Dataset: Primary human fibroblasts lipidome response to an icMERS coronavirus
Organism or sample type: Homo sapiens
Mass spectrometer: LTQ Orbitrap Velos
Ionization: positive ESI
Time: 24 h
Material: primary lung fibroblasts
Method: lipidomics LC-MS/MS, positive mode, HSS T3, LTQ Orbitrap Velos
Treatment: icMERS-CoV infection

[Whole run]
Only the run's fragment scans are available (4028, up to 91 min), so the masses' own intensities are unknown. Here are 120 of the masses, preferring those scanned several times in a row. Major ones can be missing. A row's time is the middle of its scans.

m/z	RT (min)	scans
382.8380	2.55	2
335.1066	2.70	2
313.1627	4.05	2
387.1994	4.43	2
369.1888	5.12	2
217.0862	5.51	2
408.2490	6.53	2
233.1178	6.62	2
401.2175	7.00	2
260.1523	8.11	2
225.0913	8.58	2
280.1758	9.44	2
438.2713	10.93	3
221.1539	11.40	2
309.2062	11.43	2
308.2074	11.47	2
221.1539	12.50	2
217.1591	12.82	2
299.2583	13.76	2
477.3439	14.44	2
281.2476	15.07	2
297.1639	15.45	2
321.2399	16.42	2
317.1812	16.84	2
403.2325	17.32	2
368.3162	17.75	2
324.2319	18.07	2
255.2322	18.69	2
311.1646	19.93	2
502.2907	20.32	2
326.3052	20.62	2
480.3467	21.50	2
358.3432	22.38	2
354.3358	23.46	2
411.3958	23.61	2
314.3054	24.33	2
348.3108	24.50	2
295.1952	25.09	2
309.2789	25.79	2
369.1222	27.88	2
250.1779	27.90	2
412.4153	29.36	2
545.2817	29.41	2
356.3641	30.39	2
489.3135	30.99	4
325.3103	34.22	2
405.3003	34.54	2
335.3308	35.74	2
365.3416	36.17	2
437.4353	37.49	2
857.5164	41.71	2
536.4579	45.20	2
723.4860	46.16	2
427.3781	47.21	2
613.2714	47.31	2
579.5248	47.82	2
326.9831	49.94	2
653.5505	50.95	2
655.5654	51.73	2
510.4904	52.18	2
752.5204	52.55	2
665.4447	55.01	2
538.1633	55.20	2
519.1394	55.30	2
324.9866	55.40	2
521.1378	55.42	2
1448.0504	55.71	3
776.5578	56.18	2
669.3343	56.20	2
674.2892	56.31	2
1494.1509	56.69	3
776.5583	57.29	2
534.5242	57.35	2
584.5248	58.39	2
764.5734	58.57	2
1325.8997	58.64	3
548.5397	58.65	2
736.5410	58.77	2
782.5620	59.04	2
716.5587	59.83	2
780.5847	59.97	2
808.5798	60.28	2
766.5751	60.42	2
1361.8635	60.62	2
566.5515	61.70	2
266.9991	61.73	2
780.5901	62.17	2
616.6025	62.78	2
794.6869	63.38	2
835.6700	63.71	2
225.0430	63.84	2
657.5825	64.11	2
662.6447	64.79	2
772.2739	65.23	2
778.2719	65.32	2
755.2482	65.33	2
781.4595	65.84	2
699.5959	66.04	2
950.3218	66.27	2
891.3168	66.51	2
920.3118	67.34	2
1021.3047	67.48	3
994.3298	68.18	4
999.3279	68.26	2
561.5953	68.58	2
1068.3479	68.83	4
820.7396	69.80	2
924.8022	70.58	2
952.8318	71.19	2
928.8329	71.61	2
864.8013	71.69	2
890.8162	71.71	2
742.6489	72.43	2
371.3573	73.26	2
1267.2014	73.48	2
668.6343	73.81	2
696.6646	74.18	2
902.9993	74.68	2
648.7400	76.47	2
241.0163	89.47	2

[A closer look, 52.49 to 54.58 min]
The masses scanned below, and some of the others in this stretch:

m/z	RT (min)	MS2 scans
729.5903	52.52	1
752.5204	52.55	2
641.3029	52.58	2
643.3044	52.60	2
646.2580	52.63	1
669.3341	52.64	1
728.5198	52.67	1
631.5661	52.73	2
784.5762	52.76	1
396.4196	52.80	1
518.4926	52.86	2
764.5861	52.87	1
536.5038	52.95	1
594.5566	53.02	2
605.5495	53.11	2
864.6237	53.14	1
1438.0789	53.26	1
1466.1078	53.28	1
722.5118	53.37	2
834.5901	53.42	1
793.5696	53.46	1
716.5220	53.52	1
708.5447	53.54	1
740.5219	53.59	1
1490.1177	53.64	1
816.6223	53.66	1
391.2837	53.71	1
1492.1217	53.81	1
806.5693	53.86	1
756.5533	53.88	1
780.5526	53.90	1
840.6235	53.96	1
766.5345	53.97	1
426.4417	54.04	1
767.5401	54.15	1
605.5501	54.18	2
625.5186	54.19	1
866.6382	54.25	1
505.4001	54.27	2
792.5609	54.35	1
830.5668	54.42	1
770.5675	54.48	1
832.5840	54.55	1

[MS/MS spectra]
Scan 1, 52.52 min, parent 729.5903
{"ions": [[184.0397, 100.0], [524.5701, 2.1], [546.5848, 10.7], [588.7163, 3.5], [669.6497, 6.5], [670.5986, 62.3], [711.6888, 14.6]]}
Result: Ranked ion formulas (unconfirmed): C41H82N2O6P+ 0.30.

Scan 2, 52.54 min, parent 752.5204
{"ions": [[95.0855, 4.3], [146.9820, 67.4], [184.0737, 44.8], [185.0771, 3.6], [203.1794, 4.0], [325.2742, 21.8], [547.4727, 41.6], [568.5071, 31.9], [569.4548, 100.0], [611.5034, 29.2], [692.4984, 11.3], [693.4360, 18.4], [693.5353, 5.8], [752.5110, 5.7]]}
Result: Tentative composition C40H76NNaO8P+.
Fragment ions: 95.0855 = C7H11+ | 146.9820 = C2H5NaO4P+ | 325.2742 = C20H37O3+ | 547.4727 = C35H63O4+ | 692.4984 = C38H72NNaO6P+

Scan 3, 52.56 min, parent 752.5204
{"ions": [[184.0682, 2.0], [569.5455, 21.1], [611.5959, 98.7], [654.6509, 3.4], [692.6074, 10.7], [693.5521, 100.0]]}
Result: Tentative composition C42H75NO8P+. This scan alone may not settle the call.

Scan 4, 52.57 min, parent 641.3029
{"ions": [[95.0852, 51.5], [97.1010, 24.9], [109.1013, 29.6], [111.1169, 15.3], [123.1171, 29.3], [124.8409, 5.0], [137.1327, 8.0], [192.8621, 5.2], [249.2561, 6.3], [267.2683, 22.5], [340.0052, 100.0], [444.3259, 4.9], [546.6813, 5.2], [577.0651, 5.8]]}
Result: Fragments with one fitting formula: 137.1327 C10H17+, 123.1171 C9H15+, 111.1169 C8H15+, 109.1013 C8H13+, 97.1010 C7H13+, 95.0852 C7H11+.

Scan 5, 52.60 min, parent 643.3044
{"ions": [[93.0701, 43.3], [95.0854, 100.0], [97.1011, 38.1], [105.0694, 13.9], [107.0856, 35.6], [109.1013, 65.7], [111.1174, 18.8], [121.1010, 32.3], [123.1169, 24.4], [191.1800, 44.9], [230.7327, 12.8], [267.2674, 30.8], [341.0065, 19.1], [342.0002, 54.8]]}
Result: Fragments with one fitting formula: 123.1169 C9H15+, 121.1010 C9H13+, 111.1174 C8H15+, 109.1013 C8H13+, 107.0856 C8H11+, 105.0694 C8H9+, 97.1011 C7H13+, 95.0854 C7H11+, 93.0701 C7H9+.

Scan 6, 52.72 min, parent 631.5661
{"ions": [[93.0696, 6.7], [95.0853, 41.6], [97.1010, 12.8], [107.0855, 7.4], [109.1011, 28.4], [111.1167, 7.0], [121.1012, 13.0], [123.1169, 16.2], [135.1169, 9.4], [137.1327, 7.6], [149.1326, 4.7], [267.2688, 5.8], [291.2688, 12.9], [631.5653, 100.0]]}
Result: Tentative composition C41H75O4+.
Fragment ions: 93.0696 = C7H9+ | 95.0853 = C7H11+ | 97.1010 = C7H13+ | 107.0855 = C8H11+ | 109.1011 = C8H13+ | 111.1167 = C8H15+ | 121.1012 = C9H13+ | 123.1169 = C9H15+ | 135.1169 = C10H15+ | 137.1327 = C10H17+ | 149.1326 = C11H17+ | 267.2688 = C18H35O+ | 291.2688 = C20H35O+ | 631.5653 = precursor

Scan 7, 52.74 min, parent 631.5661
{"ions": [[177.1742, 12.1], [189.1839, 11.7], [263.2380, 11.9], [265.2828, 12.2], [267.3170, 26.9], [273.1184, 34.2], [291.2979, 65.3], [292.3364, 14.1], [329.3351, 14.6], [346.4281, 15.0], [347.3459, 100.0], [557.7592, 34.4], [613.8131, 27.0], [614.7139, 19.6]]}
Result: Composition C41H75O4+; not identified further. This scan alone may not settle the call. Some main peaks are unassigned, so the spectrum may be mixed.

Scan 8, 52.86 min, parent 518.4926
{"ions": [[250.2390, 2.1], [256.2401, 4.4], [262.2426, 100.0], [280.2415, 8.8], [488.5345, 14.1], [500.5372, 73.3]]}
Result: Composition C34H64NO2+; not identified further. This scan alone may not settle the call. Some main peaks are unassigned, so the spectrum may be mixed.

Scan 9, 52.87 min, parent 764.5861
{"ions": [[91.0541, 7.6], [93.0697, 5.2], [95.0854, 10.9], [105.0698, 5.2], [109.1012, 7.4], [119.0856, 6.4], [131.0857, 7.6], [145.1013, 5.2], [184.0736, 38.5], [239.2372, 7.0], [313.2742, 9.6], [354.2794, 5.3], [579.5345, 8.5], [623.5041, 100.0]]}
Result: Fragments with one fitting formula: 145.1013 C11H13+, 131.0857 C10H11+, 119.0856 C9H11+, 109.1012 C8H13+, 105.0698 C8H9+, 95.0854 C7H11+, 93.0697 C7H9+, 91.0541 C7H7+.

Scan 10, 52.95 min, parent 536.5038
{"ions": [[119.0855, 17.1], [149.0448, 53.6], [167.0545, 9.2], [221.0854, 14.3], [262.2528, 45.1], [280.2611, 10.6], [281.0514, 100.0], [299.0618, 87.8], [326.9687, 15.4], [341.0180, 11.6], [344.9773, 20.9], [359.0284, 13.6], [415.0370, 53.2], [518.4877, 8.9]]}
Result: Fragments with one fitting formula: 119.0855 C9H11+.

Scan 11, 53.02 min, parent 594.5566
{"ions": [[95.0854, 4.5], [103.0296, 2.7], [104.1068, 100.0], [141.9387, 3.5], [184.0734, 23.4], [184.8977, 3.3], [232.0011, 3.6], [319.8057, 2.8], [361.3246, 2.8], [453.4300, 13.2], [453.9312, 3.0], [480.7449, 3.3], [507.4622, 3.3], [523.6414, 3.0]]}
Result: Ranked ion formulas (unconfirmed): C36H72N3O3+ 0.13. Fragments with one fitting formula: 104.1068 C5H14NO+.

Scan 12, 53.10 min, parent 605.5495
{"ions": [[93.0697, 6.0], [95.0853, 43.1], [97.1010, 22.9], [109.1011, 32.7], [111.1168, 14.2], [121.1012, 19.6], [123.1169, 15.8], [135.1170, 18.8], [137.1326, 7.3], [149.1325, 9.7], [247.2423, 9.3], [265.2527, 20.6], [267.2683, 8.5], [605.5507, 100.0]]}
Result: C39H73O4+; most likely C39H74O5 as [M+H-H2O]+. No structure assigned. Class: Glycerolipids.
Fragment ions: 93.0697 = C7H9+ | 95.0853 = C7H11+ | 97.1010 = C7H13+ | 109.1011 = C8H13+ | 111.1168 = C8H15+ | 121.1012 = C9H13+ | 123.1169 = C9H15+ | 135.1170 = C10H15+ | 137.1326 = C10H17+ | 149.1325 = C11H17+ | 247.2423 = C18H31+ | 265.2527 = C18H33O+ | 267.2683 = C18H35O+ | 605.5507 = precursor

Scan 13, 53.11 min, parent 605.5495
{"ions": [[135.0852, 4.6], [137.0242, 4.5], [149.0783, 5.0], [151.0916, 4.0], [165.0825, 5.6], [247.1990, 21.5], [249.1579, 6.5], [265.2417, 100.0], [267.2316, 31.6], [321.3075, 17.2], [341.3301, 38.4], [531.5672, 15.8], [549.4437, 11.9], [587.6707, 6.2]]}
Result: Composition C39H73O4+; not identified further. This scan alone may not settle the call. Some main peaks are unassigned, so the spectrum may be mixed.

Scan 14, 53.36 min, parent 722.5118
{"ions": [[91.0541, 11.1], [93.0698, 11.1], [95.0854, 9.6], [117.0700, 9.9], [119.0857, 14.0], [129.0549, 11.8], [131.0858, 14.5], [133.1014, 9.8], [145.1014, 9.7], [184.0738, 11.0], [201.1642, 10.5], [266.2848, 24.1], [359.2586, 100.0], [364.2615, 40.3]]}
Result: Lipid PE O-36:6 (C41H72NO7P, [M+H]+), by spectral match. Only the total of carbons and double bonds is known. Belongs to ether phosphatidylethanolamine.
Fragment ions: 91.0541 = C7H7+ | 93.0698 = C7H9+ | 95.0854 = C7H11+ | 117.0700 = C9H9+ | 119.0857 = C9H11+ | 129.0549 = C6H9O3+ | 131.0858 = C10H11+ | 133.1014 = C10H13+ | 145.1014 = C11H13+ | 184.0738 = C5H15NO4P+ | 201.1642 = C15H21+ | 266.2848 = C18H36N+ | 359.2586 = C23H35O3+ | 364.2615 = C18H39NO4P+

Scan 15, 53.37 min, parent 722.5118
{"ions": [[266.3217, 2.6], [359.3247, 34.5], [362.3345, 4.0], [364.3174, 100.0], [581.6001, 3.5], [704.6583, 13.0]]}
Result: Composition C41H73NO7P+; not identified further. This scan alone may not settle the call.

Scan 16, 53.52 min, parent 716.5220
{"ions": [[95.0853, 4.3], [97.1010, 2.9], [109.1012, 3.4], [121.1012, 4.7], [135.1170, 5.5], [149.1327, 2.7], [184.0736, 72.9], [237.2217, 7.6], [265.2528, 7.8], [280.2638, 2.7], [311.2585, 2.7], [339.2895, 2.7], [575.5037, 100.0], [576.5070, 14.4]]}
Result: Composition C39H75NO8P+; not identified further. Class: Glycerophospholipids.
Fragment ions: 95.0853 = C7H11+ | 121.1012 = C9H13+ | 135.1170 = C10H15+ | 184.0736 = C5H15NO4P+ | 237.2217 = C16H29O+ | 265.2528 = C18H33O+ | 575.5037 = C37H67O4+

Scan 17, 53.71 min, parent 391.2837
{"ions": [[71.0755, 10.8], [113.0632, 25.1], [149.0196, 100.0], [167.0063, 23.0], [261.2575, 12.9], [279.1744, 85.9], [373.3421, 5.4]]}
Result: Tentative composition C24H39O4+. Some main peaks are unassigned, so the spectrum may be mixed.

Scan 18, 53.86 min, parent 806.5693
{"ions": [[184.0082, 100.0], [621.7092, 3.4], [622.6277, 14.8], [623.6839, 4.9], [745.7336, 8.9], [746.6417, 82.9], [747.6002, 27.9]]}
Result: Tentative composition C46H81NO8P+.

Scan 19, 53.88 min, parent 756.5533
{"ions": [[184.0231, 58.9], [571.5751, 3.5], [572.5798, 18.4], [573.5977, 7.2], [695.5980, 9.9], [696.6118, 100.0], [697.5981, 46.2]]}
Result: Tentative composition C42H79NO8P+. This scan alone may not settle the call. Some main peaks are unassigned, so the spectrum may be mixed.

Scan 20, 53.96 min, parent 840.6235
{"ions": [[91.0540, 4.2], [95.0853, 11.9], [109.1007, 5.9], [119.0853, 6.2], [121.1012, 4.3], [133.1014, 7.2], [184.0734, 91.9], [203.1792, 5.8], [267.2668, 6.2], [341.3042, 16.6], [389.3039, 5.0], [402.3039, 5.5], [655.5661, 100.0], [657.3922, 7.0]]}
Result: Fragments with one fitting formula: 133.1014 C10H13+, 119.0853 C9H11+, 109.1007 C8H13+, 95.0853 C7H11+.

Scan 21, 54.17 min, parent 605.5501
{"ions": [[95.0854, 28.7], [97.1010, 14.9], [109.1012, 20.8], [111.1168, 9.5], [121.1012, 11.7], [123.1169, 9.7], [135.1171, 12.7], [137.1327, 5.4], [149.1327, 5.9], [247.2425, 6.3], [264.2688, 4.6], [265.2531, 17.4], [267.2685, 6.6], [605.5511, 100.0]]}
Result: C39H73O4+; most likely C39H74O5 as [M+H-H2O]+. No structure assigned. Class: Glycerolipids.
Fragment ions: 95.0854 = C7H11+ | 97.1010 = C7H13+ | 109.1012 = C8H13+ | 111.1168 = C8H15+ | 121.1012 = C9H13+ | 123.1169 = C9H15+ | 135.1171 = C10H15+ | 137.1327 = C10H17+ | 149.1327 = C11H17+ | 247.2425 = C18H31+ | 265.2531 = C18H33O+ | 267.2685 = C18H35O+ | 605.5511 = precursor

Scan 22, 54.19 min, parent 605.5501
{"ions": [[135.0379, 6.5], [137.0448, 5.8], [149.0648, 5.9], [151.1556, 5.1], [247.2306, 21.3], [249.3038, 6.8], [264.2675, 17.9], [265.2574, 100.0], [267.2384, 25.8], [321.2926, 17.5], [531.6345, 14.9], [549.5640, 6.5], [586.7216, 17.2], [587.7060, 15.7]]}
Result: Tentative composition C39H73O4+. Some main peaks are unassigned, so the spectrum may be mixed.

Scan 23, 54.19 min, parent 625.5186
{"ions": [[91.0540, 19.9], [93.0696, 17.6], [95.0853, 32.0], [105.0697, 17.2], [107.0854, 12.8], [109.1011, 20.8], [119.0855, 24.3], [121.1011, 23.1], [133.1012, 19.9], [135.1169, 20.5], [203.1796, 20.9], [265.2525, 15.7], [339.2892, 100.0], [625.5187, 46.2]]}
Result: C41H69O4+; most likely C41H70O5 as [M+H-H2O]+. No structure assigned. Class: Glycerolipids.
Fragment ions: 91.0540 = C7H7+ | 93.0696 = C7H9+ | 95.0853 = C7H11+ | 105.0697 = C8H9+ | 107.0854 = C8H11+ | 109.1011 = C8H13+ | 119.0855 = C9H11+ | 121.1011 = C9H13+ | 133.1012 = C10H13+ | 135.1169 = C10H15+ | 203.1796 = C15H23+ | 265.2525 = C18H33O+ | 339.2892 = C21H39O3+ | 625.5187 = precursor

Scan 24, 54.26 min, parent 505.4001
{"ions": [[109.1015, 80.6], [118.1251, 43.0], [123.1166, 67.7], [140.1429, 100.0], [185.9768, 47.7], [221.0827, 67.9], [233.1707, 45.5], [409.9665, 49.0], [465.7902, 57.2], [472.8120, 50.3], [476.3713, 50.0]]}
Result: Tentative composition C30H53N2O4+.

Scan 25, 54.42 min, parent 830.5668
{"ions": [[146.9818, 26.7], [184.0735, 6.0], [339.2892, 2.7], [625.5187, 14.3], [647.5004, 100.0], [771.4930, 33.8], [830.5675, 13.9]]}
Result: C46H82NNaO8P+; most likely C46H82NO8P as [M+Na]+. No structure assigned. Class: Glycerophospholipids.
Fragment ions: 146.9818 = C2H5NaO4P+ | 771.4930 = C43H73NaO8P+ | 830.5675 = precursor

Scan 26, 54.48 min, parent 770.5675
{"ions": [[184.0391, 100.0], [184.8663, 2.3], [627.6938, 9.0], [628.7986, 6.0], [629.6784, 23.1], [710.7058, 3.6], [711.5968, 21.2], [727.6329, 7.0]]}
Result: Tentative composition C43H81NO8P+. This scan alone may not settle the call.
Fragment ions: 184.0391 = C11H6NO2+

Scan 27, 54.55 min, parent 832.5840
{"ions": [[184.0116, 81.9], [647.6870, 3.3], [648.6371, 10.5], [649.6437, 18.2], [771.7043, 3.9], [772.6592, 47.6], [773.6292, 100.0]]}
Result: Tentative composition C48H83NO8P+. This scan alone may not settle the call. Some main peaks are unassigned, so the spectrum may be mixed.

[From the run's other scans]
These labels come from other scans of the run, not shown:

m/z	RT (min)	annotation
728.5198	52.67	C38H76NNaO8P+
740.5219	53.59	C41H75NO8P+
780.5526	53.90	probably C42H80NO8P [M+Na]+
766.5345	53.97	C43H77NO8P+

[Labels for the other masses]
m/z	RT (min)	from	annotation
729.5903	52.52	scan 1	unlabelled
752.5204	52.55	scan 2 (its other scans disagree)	tentatively C40H76NNaO8P+
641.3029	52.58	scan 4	unlabelled
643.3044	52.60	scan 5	unlabelled
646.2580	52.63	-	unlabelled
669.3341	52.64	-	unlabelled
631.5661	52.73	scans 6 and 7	tentatively C41H75O4+
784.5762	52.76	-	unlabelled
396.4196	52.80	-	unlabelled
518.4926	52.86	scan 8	probably C34H64NO2+ (the spectrum may be mixed)
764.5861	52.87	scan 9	unlabelled
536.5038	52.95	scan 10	unlabelled
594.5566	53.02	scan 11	unlabelled
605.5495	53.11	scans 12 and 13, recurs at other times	probably C39H74O5 [M+H-H2O]+ (perhaps background, or a peak's tail)
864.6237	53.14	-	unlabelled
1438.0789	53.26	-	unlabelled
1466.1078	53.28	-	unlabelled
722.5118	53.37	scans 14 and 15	putatively PE O-36:6, C41H72NO7P [M+H]+
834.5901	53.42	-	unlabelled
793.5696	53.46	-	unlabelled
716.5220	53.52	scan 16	C39H75NO8P+
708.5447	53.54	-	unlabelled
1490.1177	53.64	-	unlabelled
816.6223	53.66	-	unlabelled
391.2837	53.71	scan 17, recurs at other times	tentatively C24H39O4+ (the spectrum may be mixed) (perhaps background, or a peak's tail)
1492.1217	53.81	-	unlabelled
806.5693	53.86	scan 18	tentatively C46H81NO8P+
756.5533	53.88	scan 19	tentatively C42H79NO8P+ (the spectrum may be mixed)
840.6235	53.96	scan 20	unlabelled
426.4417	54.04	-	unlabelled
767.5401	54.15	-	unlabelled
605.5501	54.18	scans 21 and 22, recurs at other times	probably C39H74O5 [M+H-H2O]+ (perhaps background, or a peak's tail)
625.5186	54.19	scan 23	probably C41H70O5 [M+H-H2O]+
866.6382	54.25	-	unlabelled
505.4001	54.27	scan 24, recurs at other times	tentatively C30H53N2O4+ (perhaps background, or a peak's tail)
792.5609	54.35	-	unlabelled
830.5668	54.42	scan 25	probably C46H82NO8P [M+Na]+
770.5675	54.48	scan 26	tentatively C43H81NO8P+
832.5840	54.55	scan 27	tentatively C48H83NO8P+ (the spectrum may be mixed)